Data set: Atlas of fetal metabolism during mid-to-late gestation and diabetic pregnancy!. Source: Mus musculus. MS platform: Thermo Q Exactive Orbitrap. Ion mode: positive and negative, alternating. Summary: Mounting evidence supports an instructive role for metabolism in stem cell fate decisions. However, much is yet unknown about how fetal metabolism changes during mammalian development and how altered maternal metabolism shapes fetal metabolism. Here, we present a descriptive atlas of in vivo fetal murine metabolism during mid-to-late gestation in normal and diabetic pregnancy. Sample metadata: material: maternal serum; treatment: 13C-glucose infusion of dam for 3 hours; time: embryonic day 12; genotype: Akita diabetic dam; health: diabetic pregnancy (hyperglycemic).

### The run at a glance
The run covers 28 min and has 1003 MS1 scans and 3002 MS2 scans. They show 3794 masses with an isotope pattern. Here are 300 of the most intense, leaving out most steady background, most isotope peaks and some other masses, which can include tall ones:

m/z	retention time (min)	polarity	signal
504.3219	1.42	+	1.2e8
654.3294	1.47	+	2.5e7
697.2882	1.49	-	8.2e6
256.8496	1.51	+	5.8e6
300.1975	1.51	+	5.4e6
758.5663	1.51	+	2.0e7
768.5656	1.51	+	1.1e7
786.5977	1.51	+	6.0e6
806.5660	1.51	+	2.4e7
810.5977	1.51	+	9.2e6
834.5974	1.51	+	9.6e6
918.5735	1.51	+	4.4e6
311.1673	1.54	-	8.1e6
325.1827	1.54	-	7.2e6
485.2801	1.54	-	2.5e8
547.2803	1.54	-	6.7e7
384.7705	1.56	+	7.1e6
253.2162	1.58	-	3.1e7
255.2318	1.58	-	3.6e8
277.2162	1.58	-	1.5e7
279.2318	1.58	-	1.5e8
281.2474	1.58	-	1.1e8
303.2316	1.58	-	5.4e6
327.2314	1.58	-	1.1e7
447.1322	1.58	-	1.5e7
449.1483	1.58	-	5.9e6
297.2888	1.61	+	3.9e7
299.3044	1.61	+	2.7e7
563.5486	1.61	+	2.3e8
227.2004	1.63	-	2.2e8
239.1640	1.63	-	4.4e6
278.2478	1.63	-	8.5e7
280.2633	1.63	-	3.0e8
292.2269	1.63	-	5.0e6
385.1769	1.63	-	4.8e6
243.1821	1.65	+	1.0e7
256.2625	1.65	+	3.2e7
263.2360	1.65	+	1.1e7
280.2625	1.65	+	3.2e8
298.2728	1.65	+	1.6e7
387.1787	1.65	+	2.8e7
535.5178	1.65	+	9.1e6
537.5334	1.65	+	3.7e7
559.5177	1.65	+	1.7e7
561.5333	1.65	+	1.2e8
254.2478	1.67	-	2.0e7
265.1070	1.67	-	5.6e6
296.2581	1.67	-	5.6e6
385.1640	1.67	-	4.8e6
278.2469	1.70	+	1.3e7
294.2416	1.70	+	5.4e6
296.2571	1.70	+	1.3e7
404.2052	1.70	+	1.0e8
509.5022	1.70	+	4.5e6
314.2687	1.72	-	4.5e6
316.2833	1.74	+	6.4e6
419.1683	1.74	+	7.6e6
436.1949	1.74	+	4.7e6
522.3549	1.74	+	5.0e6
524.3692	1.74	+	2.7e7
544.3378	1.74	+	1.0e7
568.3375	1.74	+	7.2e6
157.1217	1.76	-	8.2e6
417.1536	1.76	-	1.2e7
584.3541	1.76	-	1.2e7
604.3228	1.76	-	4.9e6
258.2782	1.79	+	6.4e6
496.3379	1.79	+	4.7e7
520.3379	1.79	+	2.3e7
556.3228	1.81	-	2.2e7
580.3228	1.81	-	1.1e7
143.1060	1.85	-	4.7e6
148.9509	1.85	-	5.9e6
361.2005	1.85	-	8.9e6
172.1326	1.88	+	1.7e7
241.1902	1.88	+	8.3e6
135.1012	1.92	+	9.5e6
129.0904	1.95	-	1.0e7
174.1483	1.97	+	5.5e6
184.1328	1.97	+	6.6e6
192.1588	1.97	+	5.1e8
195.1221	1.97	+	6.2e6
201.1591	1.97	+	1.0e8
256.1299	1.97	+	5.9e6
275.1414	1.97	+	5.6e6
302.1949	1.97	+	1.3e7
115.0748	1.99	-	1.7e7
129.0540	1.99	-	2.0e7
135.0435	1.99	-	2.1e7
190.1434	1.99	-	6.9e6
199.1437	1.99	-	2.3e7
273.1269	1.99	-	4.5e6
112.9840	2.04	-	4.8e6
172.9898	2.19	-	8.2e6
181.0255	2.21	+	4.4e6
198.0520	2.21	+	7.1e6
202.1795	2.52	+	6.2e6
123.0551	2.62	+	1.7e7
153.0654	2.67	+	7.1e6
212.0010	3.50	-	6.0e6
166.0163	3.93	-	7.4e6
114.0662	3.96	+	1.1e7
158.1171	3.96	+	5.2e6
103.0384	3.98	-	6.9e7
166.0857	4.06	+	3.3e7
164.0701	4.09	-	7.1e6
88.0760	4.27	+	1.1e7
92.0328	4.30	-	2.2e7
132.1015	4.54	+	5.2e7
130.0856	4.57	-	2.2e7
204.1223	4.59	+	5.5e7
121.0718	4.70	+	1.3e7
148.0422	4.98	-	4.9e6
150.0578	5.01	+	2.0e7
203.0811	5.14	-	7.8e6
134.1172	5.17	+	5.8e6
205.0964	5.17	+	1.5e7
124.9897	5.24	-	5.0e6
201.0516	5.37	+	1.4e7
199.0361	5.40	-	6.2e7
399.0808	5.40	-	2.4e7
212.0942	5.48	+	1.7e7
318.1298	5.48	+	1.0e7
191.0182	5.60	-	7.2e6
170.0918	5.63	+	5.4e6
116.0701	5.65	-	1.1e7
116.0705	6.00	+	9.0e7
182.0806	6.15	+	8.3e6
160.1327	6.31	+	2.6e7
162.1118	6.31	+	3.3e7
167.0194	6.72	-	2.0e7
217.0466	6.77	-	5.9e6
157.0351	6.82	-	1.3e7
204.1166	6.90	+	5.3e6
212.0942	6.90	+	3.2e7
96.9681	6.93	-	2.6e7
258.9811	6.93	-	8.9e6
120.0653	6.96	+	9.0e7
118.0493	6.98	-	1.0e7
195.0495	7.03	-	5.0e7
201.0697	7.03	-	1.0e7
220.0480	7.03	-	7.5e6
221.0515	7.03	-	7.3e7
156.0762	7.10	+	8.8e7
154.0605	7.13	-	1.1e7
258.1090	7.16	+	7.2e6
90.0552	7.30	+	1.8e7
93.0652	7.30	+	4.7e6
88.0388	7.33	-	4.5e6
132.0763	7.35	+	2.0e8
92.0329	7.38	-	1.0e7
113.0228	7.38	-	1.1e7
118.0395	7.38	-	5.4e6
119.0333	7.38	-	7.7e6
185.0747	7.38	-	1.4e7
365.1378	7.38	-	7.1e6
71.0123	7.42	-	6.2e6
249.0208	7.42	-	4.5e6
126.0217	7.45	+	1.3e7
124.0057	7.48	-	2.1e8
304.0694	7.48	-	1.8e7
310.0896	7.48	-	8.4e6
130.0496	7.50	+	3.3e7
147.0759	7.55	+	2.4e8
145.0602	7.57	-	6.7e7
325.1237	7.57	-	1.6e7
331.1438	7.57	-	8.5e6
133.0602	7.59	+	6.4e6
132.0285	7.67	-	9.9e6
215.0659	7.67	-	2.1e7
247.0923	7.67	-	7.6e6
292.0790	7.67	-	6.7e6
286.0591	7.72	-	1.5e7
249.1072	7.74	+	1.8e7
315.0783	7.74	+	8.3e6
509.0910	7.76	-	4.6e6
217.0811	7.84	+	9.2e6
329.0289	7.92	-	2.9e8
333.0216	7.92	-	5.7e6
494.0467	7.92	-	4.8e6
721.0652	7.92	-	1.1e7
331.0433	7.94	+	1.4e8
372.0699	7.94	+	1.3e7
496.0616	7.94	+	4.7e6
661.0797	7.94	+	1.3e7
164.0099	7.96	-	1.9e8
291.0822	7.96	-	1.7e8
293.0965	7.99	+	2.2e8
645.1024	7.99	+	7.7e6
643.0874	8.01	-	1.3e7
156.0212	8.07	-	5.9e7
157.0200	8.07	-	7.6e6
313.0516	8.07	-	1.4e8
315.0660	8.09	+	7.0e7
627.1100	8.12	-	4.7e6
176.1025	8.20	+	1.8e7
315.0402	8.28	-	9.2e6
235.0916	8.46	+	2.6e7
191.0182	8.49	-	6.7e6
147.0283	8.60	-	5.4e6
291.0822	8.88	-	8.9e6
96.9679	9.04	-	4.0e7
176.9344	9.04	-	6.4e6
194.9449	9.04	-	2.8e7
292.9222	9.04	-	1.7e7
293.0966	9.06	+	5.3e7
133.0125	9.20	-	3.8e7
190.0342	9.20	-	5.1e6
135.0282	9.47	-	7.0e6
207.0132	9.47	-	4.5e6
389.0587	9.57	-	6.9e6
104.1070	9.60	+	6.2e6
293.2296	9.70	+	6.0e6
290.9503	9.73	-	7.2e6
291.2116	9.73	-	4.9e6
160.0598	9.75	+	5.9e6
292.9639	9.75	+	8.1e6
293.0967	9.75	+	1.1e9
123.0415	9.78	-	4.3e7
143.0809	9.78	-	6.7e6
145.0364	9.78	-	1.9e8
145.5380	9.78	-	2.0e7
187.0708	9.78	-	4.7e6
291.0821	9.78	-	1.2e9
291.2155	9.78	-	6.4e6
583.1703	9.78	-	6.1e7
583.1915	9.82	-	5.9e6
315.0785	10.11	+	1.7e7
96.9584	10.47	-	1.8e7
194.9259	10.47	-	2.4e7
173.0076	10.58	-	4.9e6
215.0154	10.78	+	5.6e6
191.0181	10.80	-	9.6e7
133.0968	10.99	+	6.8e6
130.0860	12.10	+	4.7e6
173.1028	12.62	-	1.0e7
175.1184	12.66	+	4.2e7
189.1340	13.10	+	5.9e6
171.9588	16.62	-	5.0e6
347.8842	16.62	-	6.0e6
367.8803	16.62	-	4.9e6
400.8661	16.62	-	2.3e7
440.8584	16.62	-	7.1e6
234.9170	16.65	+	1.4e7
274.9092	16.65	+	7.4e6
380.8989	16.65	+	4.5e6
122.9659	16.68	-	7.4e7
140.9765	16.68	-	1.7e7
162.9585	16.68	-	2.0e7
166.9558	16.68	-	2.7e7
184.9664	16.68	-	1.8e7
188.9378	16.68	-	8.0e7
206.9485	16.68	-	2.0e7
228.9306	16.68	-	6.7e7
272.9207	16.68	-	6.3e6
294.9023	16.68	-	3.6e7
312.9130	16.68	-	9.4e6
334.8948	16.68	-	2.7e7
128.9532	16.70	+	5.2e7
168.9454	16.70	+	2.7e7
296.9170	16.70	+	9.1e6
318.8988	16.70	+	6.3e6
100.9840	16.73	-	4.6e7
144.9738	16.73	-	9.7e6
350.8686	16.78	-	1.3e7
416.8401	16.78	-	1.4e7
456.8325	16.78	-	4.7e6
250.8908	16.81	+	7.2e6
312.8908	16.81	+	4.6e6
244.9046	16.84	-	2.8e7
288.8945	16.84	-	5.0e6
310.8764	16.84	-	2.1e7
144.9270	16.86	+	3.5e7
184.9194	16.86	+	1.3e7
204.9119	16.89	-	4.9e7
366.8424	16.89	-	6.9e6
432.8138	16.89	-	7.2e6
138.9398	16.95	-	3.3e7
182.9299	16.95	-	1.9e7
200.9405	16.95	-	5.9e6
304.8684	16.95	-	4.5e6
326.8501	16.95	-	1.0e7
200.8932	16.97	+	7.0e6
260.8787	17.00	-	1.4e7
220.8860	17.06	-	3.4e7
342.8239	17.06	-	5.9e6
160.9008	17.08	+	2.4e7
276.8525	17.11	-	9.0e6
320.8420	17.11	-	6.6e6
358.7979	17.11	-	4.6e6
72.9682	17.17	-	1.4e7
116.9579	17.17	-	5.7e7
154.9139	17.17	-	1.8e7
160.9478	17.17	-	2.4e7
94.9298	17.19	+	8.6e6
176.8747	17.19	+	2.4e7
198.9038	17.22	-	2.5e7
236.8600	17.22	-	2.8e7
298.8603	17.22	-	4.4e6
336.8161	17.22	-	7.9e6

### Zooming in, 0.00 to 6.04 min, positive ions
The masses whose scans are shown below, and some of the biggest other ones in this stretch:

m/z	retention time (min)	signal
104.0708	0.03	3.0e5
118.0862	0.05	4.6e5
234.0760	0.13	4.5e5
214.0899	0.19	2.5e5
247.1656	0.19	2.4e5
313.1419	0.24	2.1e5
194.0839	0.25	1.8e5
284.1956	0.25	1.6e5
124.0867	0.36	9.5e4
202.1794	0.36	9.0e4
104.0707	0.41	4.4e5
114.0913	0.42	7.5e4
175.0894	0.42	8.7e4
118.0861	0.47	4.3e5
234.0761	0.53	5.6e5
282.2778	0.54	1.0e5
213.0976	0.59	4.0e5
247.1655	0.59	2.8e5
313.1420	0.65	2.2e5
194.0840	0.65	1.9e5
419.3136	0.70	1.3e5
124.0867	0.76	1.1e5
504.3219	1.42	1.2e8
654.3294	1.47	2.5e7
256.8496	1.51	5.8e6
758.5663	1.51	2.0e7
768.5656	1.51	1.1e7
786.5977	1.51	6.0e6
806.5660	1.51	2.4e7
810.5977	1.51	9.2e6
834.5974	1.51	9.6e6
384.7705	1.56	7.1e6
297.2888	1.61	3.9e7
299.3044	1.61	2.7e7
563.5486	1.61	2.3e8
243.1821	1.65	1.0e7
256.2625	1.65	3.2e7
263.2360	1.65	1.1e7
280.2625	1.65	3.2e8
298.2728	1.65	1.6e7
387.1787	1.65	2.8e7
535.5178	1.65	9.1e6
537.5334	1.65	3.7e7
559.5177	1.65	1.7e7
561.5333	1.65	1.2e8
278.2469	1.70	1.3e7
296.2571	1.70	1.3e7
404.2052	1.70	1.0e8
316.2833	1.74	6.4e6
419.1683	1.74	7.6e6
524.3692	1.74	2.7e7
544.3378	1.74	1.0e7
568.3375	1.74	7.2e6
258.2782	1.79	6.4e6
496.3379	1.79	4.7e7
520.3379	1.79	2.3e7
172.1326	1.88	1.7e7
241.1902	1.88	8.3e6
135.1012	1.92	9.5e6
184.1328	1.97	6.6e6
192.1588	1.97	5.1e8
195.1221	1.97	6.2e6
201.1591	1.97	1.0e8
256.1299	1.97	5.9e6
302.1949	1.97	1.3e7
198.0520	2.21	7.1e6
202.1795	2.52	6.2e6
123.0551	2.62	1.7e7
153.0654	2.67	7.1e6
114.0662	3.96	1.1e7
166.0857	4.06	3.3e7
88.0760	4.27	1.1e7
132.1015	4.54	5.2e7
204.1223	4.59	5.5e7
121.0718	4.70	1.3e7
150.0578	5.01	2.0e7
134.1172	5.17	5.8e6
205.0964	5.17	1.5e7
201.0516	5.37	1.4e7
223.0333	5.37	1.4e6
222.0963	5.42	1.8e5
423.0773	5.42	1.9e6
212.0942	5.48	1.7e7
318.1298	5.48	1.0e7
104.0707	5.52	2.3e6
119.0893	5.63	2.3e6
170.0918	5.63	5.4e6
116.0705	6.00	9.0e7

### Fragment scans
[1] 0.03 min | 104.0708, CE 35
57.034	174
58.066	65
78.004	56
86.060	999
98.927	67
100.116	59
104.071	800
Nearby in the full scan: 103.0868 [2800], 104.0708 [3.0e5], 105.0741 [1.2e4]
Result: Tentatively 3-aminoisobutanoic acid, CC(CN)C(=O)O or a related isomer (C4H9NO2, [M+H]+). (p = 0.70).
Annotated peaks: 57.034 C3H5O+ loss of CH5NO; 58.066 C3H8N+ loss of CH2O2; 86.060 C4H8NO+ loss of H2O; 104.071 C4H10NO2+ (precursor)
Chance of each structure for C4H9NO2 [M+H]+: 3-aminoisobutanoic acid, CC(CN)C(=O)O (0.40); other (0.60)

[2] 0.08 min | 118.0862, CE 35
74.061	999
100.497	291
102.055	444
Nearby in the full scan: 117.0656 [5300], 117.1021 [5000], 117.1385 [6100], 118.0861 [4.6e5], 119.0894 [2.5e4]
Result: Composition C5H12NO2+; not identified further. (p = 0.99).
Annotated peaks: 74.061 C3H8NO+ loss of C2H4O; 102.055 C4H8NO2+ loss of CH4

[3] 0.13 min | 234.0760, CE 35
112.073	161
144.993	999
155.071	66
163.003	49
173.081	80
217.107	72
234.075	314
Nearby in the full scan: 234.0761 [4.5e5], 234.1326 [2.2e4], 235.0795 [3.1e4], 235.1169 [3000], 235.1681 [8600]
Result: [M+Na]+ of C7H17NO4S; best candidate, uncertain: C[N+](C)(CCO)CCCS(=O)(=O)[O-]. (p = 0.59). Likely class: Organic sulfonic acids and derivatives.
Annotated peaks: 112.073 C4H11NNaO+ loss of C3H6O3S; 144.993 C3H6NaO3S+ loss of C4H11NO; 163.003 C3H8NaO4S+ loss of C4H9N; 234.075 C7H17NNaO4S+ (precursor)
Chance of each structure for C7H17NO4S [M+Na]+: C[N+](C)(CCO)CCCS(=O)(=O)[O-] (0.59); other (0.41)

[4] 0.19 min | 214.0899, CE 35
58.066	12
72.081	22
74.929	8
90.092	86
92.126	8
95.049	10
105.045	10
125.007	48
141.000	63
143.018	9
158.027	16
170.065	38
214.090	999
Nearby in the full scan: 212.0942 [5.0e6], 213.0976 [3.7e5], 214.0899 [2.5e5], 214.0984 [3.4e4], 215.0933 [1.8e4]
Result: Best ion formula, uncertain: C7H18NO4S+. What was isolated is the M+2 isotope of that ion.

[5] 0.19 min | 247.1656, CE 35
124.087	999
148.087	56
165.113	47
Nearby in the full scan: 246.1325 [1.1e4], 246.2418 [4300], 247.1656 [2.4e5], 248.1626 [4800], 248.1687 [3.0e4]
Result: Best ion formula, uncertain: C12H19N6+. (p = 0.74).
Annotated peaks: 124.087 C6H10N3+ loss of C6H9N3; 148.087 C8H10N3+ loss of C4H9N3; 165.113 C8H13N4+ loss of C4H6N2

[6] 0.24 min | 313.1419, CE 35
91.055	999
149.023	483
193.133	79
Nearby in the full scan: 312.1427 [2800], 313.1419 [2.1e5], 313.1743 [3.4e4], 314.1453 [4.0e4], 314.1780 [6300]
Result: [M+H]+ of C19H20O4; probably Benzyl butyl phthalate, CCCCOC(=O)c1ccccc1C(=O)OCc1ccccc1 or a near isomer. (p = 0.86).
Annotated peaks: 91.055 C7H7+; 149.023 C8H5O3+ loss of C11H16O

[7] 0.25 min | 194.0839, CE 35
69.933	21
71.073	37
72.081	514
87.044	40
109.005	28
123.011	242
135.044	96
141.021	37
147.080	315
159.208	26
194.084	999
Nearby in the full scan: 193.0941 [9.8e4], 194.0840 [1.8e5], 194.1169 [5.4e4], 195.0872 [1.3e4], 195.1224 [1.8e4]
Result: Best ion formula, uncertain: C7H16NO3S+. (p = 0.77).
Annotated peaks: 72.081 C4H10N+ loss of C3H6O3S; 87.044 C4H7O2+ loss of C3H9NOS; 123.011 C3H7O3S+ loss of C4H9N; 194.084 C7H16NO3S+ (precursor)

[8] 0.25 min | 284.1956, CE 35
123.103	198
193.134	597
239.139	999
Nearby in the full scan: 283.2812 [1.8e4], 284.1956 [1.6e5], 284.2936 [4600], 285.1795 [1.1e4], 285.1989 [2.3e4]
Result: Best ion formula, uncertain: C14H26N3O3+. This scan alone may not settle the call. (p = 0.84).
Annotated peaks: 193.134 C11H17N2O+ loss of C3H9NO2; 239.139 C12H19N2O3+ loss of C2H7N

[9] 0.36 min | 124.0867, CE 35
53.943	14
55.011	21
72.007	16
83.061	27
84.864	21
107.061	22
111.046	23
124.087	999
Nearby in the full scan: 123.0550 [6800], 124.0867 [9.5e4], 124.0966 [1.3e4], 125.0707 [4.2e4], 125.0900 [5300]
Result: Composition C6H10N3+; not identified further. Possibly formed in the source.

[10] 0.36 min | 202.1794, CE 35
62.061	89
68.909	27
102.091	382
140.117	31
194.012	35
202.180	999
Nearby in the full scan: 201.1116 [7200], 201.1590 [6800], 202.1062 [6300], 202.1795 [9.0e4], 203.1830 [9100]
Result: Likely 4-Hydroxy-1-(2-hydroxyethyl)-2,2,6,6-tetramethylpiperidine, CC1(C)CC(O)CC(C)(C)N1CCO (C11H23NO2, [M+H]+). (p = 0.77).
Annotated peaks: 62.061 C2H8NO+ loss of C9H16O; 102.091 C5H12NO+ loss of C6H12O; 202.180 C11H24NO2+ (precursor)
Chance of each structure for C11H23NO2 [M+H]+: 4-Hydroxy-1-(2-hydroxyethyl)-2,2,6,6-tetramethylpiperidine, CC1(C)CC(O)CC(C)(C)N1CCO (0.77); other (0.23)

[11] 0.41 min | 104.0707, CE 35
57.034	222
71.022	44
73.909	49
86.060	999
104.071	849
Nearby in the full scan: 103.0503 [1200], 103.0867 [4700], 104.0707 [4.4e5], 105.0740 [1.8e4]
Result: Likely formula C4H9NO2 ([M+H]+, ion C4H10NO2+). (p = 0.89).
Annotated peaks: 57.034 C3H5O+ loss of CH5NO; 86.060 C4H8NO+ loss of H2O; 104.071 C4H10NO2+ (precursor)
Chance of each structure for C4H9NO2 [M+H]+: 3-aminoisobutanoic acid, CC(CN)C(=O)O (0.38); 3-amino-2-hydroxybutanal, CC(N)C(O)C=O (0.06); HBA, CC(O)CC(N)=O (0.06); other (0.50)

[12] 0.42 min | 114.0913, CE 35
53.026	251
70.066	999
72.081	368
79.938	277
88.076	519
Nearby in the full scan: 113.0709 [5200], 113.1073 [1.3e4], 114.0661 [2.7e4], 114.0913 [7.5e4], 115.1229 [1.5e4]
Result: Likely formula C6H11NO ([M+H]+, ion C6H12NO+). (p = 0.72).
Annotated peaks: 70.066 C4H8N+ loss of C2H4O; 72.081 C4H10N+ loss of C2H2O; 88.076 C4H10NO+ loss of C2H2
Chance of each structure for C6H11NO [M+H]+: 2,4,5-trimethyl-2,5-dihydro-1,3-oxazole, CC1=NC(C)OC1C (0.14); other (0.86)

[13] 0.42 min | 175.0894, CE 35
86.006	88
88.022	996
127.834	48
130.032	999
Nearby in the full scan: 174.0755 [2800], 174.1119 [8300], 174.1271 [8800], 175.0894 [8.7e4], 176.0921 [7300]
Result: [M+H]+ of C7H14N2OS; best candidate, uncertain: N,N-dimethylmorpholine-4-carbothioamide, CN(C)C(=S)N1CCOCC1. (p = 0.59).
Annotated peaks: 86.006 C3H4NS+ loss of C4H11NO; 88.022 C3H6NS+ loss of C4H9NO; 130.032 C5H8NOS+ loss of C2H7N
Chance of each structure for C7H14N2OS [M+H]+: N,N-dimethylmorpholine-4-carbothioamide, CN(C)C(=S)N1CCOCC1 (0.59); other (0.41)

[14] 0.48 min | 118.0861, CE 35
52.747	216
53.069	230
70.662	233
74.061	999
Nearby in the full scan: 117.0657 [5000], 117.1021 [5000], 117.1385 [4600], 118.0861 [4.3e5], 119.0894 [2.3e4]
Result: Composition C5H12NO2+; not identified further. This scan alone may not settle the call. (p = 0.97).
Annotated peaks: 74.061 C3H8NO+ loss of C2H4O

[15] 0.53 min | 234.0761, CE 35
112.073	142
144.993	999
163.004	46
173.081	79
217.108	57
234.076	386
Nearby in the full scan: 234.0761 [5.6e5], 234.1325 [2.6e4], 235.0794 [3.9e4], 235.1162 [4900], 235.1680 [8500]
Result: [M+Na]+ of C7H17NO4S; best candidate, uncertain: C[N+](C)(CCO)CCCS(=O)(=O)[O-]. (p = 0.59). Likely class: Organic sulfonic acids and derivatives.
Annotated peaks: 112.073 C4H11NNaO+ loss of C3H6O3S; 144.993 C3H6NaO3S+ loss of C4H11NO; 163.004 C3H8NaO4S+ loss of C4H9N; 234.076 C7H17NNaO4S+ (precursor)
Chance of each structure for C7H17NO4S [M+Na]+: C[N+](C)(CCO)CCCS(=O)(=O)[O-] (0.59); other (0.41)

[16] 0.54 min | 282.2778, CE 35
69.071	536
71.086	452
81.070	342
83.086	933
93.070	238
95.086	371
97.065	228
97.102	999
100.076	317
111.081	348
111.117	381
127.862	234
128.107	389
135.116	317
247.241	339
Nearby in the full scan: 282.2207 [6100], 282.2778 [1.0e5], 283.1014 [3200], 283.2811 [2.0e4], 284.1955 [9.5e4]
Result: Likely formula C18H35NO ([M+H]+, ion C18H36NO+). (p = 0.73).
Annotated peaks: 69.071 C5H9+; 71.086 C5H11+; 81.070 C6H9+; 83.086 C6H11+ loss of C12H25NO; 93.070 C7H9+; 95.086 C7H11+ loss of C11H25NO; 97.065 C6H9O+ loss of C12H27N; 97.102 C7H13+ loss of C11H23NO; 100.076 C5H10NO+ loss of C13H26; 111.081 C7H11O+ loss of C11H25N; 111.117 C8H15+ loss of C10H21NO; 128.107 C7H14NO+ loss of C11H22; 135.116 C10H15+; 247.241 C18H31+ loss of H2O + NH3

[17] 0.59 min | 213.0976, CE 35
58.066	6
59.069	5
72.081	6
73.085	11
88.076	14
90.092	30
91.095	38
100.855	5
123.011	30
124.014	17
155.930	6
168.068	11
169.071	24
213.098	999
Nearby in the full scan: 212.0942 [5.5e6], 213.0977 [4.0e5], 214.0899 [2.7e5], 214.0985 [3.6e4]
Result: Composition C7H18NO4S+; not identified further. What was isolated is the M+1 isotope of that ion.

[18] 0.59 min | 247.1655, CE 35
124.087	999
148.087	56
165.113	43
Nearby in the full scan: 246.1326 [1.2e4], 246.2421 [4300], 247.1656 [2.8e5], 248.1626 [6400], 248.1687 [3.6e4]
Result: Best ion formula, uncertain: C12H19N6+. (p = 0.74).
Annotated peaks: 124.087 C6H10N3+ loss of C6H9N3; 148.087 C8H10N3+ loss of C4H9N3; 165.113 C8H13N4+ loss of C4H6N2

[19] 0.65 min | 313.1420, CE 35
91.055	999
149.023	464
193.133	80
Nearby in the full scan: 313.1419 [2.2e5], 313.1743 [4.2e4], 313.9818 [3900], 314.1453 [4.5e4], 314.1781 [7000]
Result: [M+H]+ of C19H20O4; probably Benzyl butyl phthalate, CCCCOC(=O)c1ccccc1C(=O)OCc1ccccc1 or a near isomer. (p = 0.86).
Annotated peaks: 91.055 C7H7+; 149.023 C8H5O3+ loss of C11H16O

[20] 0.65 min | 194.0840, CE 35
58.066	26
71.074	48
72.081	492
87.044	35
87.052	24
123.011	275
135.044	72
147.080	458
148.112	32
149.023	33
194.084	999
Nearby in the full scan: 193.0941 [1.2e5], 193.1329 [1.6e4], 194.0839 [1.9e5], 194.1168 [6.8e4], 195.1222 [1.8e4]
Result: Best ion formula, uncertain: C7H16NO3S+. (p = 0.77).
Annotated peaks: 58.066 C3H8N+ loss of C4H8O3S; 72.081 C4H10N+ loss of C3H6O3S; 87.044 C4H7O2+ loss of C3H9NOS; 123.011 C3H7O3S+ loss of C4H9N; 194.084 C7H16NO3S+ (precursor)

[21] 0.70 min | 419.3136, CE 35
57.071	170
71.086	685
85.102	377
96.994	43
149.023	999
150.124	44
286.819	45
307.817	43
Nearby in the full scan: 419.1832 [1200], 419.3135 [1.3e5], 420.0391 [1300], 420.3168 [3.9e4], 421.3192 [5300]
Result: Likely formula C26H42O4 ([M+H]+, ion C26H43O4+). (p = 0.98). Likely class: Benzene and substituted derivatives.
Annotated peaks: 57.071 C4H9+; 71.086 C5H11+; 85.102 C6H13+; 149.023 C8H5O3+

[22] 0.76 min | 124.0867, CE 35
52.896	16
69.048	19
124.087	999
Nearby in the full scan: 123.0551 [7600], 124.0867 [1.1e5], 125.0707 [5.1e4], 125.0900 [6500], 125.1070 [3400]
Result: Composition C6H10N3+; not identified further. This scan alone may not settle the call.

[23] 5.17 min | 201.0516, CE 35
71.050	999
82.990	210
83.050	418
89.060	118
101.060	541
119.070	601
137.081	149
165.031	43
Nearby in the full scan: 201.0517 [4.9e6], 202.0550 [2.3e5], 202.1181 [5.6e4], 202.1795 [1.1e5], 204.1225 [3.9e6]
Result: Likely OCC(CO)(CO)COP(O)O (C5H13O6P, [M+H]+). (p = 0.72).
Annotated peaks: 71.050 C4H7O+; 82.990 H4O3P+ loss of C5H10O3; 83.050 C5H7O+; 89.060 C4H9O2+ loss of CH5O4P; 101.060 C5H9O2+; 119.070 C5H11O3+ loss of H3O3P; 165.031 C5H10O4P+ loss of 2 H2O
Chance of each structure for C5H13O6P [M+H]+: OCC(CO)(CO)COP(O)O (0.72); other (0.28)

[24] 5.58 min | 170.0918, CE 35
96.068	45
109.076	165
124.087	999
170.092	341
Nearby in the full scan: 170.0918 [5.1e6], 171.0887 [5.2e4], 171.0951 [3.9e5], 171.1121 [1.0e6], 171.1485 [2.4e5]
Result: Likely 1-Methyl-L-histidine, Cn1cnc(CC(N)C(=O)O)c1 (C7H11N3O2, [M+H]+). (p = 0.79). Likely class: Carboxylic acids and derivatives.
Annotated peaks: 109.076 C6H9N2+ loss of CH3NO2; 124.087 C6H10N3+ loss of CH2O2; 170.092 C7H12N3O2+ (precursor)
Chance of each structure for C7H11N3O2 [M+H]+: 1-Methyl-L-histidine, Cn1cnc(CC(N)C(=O)O)c1 (0.79); 3-methylhistidine, Cn1cncc1CC(N)C(=O)O (0.04); other (0.17)

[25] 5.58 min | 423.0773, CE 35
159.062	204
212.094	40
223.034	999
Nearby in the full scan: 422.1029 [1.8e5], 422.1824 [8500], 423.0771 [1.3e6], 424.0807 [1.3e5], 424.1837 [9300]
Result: This mass peaks at the same time as that of scan 23, and the two masses fit one molecule, C5H13O6P, as [M+H]+ there and [2M+Na]+ here. [2M+Na]+ of C5H13O6P; best candidate, uncertain: OCC(CO)(CO)COP(O)O. This ion alone may not settle the call. (p = 0.67).
Annotated peaks: 159.062 C5H12NaO4+; 223.034 C5H13NaO6P+

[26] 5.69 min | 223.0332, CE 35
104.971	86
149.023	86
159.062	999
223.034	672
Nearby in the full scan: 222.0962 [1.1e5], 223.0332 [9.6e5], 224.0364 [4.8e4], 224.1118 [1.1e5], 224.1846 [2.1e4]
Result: This mass peaks at the same time as that of scan 23, and the two masses fit one molecule, C5H13O6P, as [M+H]+ there and [M+Na]+ here. So this ion is probably C5H13NaO6P+.

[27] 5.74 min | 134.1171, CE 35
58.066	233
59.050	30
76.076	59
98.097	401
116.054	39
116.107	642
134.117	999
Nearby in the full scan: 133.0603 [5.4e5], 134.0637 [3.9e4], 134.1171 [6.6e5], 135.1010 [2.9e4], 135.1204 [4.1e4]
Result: Likely Diisopropanolamine, CC(O)CNCC(C)O (C6H15NO2, [M+H]+). (p = 0.87). Likely class: Organooxygen compounds.
Annotated peaks: 58.066 C3H8N+ loss of C3H8O2; 59.050 C3H7O+ loss of C3H9NO; 76.076 C3H10NO+ loss of C3H6O; 98.097 C6H12N+ loss of 2 H2O; 116.107 C6H14NO+ loss of H2O; 134.117 C6H16NO2+ (precursor)
Chance of each structure for C6H15NO2 [M+H]+: Diisopropanolamine, CC(O)CNCC(C)O (0.87); other (0.13)

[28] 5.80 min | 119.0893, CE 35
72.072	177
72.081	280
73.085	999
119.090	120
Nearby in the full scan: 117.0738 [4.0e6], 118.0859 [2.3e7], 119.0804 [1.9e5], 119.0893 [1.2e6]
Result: Best ion formula, uncertain: C5H12NO2+. What was isolated is the M+1 isotope of that ion.

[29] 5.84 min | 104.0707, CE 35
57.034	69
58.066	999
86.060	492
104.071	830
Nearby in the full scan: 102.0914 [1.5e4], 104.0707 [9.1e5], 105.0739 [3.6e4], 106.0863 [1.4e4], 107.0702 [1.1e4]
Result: Likely 3-aminoisobutanoic acid, CC(CN)C(=O)O (C4H9NO2, [M+H]+). (p = 0.70).
Annotated peaks: 57.034 C3H5O+ loss of CH5NO; 58.066 C3H8N+ loss of CH2O2; 86.060 C4H8NO+ loss of H2O; 104.071 C4H10NO2+ (precursor)
Chance of each structure for C4H9NO2 [M+H]+: 3-aminoisobutanoic acid, CC(CN)C(=O)O (0.70); other (0.30)

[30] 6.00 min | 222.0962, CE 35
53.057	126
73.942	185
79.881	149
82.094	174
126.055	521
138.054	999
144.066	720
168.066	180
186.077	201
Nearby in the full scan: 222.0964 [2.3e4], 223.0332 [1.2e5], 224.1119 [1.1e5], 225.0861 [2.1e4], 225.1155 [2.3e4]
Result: Tentatively N-acetylglucosamine, CC(=O)NC1C(O)OC(CO)C(O)C1O or a related isomer (C8H15NO6, [M+H]+). (p = 0.65).
Annotated peaks: 126.055 C6H8NO2+; 138.054 C7H8NO2+; 144.066 C6H10NO3+ loss of C2H6O3; 168.066 C8H10NO3+ loss of 3 H2O; 186.077 C8H12NO4+ loss of 2 H2O
Chance of each structure for C8H15NO6 [M+H]+: N-acetylglucosamine, CC(=O)NC1C(O)OC(CO)C(O)C1O (0.16); N-Acetyl-D-Mannosamine, CC(=O)NC(C=O)C(O)C(O)C(O)CO (0.10); CC(=O)NC1C(O)C(O)COC1(O)CO (0.04); CC(=O)NC1(O)COC(CO)C(O)C1O (0.03); other (0.67)

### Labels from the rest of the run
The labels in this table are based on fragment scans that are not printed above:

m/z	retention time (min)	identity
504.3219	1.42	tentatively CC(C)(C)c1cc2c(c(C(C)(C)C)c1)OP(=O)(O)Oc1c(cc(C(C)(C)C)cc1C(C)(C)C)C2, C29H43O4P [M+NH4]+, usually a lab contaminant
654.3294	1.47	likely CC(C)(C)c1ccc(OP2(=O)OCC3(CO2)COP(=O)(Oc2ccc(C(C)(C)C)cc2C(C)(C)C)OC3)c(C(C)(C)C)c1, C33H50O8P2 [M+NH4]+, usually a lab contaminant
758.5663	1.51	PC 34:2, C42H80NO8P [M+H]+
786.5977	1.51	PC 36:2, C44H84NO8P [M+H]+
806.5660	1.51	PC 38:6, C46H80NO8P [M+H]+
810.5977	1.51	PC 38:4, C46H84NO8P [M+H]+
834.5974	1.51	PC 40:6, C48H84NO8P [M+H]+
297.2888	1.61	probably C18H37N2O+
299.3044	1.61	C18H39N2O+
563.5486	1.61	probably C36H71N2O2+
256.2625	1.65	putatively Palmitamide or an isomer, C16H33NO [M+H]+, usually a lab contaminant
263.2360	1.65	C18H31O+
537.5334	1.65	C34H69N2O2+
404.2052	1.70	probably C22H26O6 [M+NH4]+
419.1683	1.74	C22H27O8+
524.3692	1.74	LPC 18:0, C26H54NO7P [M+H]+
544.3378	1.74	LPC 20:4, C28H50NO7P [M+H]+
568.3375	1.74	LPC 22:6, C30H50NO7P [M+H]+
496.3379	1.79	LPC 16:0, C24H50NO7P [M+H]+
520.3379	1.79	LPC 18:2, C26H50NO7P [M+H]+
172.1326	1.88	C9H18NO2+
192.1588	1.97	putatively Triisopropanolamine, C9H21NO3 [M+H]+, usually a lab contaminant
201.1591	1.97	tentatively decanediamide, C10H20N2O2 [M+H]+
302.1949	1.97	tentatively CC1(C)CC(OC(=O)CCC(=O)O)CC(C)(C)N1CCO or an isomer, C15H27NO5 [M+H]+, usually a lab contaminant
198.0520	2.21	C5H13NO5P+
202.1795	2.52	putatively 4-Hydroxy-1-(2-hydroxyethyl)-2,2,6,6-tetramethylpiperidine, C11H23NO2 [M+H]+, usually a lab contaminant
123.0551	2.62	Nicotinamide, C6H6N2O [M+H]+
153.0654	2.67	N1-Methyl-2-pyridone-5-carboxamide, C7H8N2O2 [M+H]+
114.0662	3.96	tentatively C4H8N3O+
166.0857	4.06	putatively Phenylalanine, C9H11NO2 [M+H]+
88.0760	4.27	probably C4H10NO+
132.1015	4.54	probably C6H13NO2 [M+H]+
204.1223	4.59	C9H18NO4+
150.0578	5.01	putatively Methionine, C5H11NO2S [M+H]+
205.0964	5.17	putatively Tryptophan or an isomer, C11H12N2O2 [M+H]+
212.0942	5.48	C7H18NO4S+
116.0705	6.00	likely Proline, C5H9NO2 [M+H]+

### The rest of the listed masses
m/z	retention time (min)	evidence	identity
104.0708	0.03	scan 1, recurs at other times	tentatively 3-aminoisobutanoic acid or an isomer, C4H9NO2 [M+H]+ (perhaps background, or a peak's tail)
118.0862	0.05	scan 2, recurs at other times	C5H12NO2+ (perhaps background, or a peak's tail)
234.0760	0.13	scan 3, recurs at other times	tentatively C[N+](C)(CCO)CCCS(=O)(=O)[O-], C7H17NO4S [M+Na]+, usually a lab contaminant (perhaps background, or a peak's tail)
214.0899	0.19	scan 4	perhaps an isotope peak of C7H18NO4S+
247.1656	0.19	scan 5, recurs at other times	tentatively C12H19N6+ (perhaps background, or a peak's tail)
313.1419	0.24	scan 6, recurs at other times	likely Benzyl butyl phthalate or an isomer, C19H20O4 [M+H]+, usually a lab contaminant (perhaps background, or a peak's tail)
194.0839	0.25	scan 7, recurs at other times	tentatively C7H16NO3S+ (perhaps background, or a peak's tail)
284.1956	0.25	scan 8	tentatively C14H26N3O3+
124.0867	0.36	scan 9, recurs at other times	probably C6H10N3+ (perhaps background, or a peak's tail)
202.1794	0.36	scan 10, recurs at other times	likely 4-Hydroxy-1-(2-hydroxyethyl)-2,2,6,6-tetramethylpiperidine, C11H23NO2 [M+H]+, usually a lab contaminant (perhaps background, or a peak's tail)
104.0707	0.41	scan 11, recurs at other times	probably C4H9NO2 [M+H]+ (perhaps background, or a peak's tail)
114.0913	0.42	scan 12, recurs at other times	probably C6H11NO [M+H]+ (perhaps background, or a peak's tail)
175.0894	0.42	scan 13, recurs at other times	tentatively N,N-dimethylmorpholine-4-carbothioamide, C7H14N2OS [M+H]+ (perhaps background, or a peak's tail)
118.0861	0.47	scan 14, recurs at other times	probably C5H12NO2+ (perhaps background, or a peak's tail)
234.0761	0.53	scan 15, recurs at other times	tentatively C[N+](C)(CCO)CCCS(=O)(=O)[O-], C7H17NO4S [M+Na]+, usually a lab contaminant (perhaps background, or a peak's tail)
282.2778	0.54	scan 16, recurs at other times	probably C18H35NO [M+H]+ (perhaps background, or a peak's tail)
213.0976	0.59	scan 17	perhaps an isotope peak of C7H18NO4S+
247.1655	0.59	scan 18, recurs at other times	tentatively C12H19N6+ (perhaps background, or a peak's tail)
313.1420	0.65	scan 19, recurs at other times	likely Benzyl butyl phthalate or an isomer, C19H20O4 [M+H]+, usually a lab contaminant (perhaps background, or a peak's tail)
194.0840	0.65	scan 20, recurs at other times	tentatively C7H16NO3S+ (perhaps background, or a peak's tail)
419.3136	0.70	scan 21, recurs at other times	probably C26H42O4 [M+H]+ (perhaps background, or a peak's tail)
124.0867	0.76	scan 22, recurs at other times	probably C6H10N3+ (perhaps background, or a peak's tail)
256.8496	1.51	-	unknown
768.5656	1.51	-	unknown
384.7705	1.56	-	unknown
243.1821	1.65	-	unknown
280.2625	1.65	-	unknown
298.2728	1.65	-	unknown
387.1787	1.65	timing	probably [M+H]+ of the molecule that gives 404.2052 (C22H26O6)
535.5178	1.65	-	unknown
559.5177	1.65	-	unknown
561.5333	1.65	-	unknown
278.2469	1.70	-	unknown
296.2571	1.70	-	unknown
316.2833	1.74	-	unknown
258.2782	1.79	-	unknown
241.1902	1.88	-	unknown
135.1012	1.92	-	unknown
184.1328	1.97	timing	probably [M+H-NH3]+ of the molecule that gives 201.1591 (tentatively decanediamide)
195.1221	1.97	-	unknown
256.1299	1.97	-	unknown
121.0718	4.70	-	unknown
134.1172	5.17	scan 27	likely Diisopropanolamine, C6H15NO2 [M+H]+, usually a lab contaminant
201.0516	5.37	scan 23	likely OCC(CO)(CO)COP(O)O, C5H13O6P [M+H]+, usually a lab contaminant
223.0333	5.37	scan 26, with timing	probably [M+Na]+ of the molecule that gives 201.0516 (likely OCC(CO)(CO)COP(O)O), usually a lab contaminant
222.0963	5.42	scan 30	tentatively N-acetylglucosamine or an isomer, C8H15NO6 [M+H]+
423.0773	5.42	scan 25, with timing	probably [2M+Na]+ of the molecule that gives 201.0516 (likely OCC(CO)(CO)COP(O)O), usually a lab contaminant
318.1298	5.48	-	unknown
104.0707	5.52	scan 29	likely 3-aminoisobutanoic acid, C4H9NO2 [M+H]+
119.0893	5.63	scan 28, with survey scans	probably an isotope peak of 118.0861
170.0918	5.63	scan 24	likely 1-Methyl-L-histidine, C7H11N3O2 [M+H]+

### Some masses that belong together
- At 1.70 min, 2 masses probably come from one molecule, C22H26O6: 404.2052 [M+NH4]+ and 387.1787 [M+H]+.
- At 1.97 min, 2 masses probably come from one molecule, tentatively decanediamide (C10H20N2O2): 201.1591 [M+H]+ and 184.1328 [M+H-NH3]+.
- At 5.37 min, 3 masses probably come from one molecule, likely OCC(CO)(CO)COP(O)O (C5H13O6P), usually a lab contaminant: 201.0516 [M+H]+, 223.0333 [M+Na]+ and 423.0773 [2M+Na]+.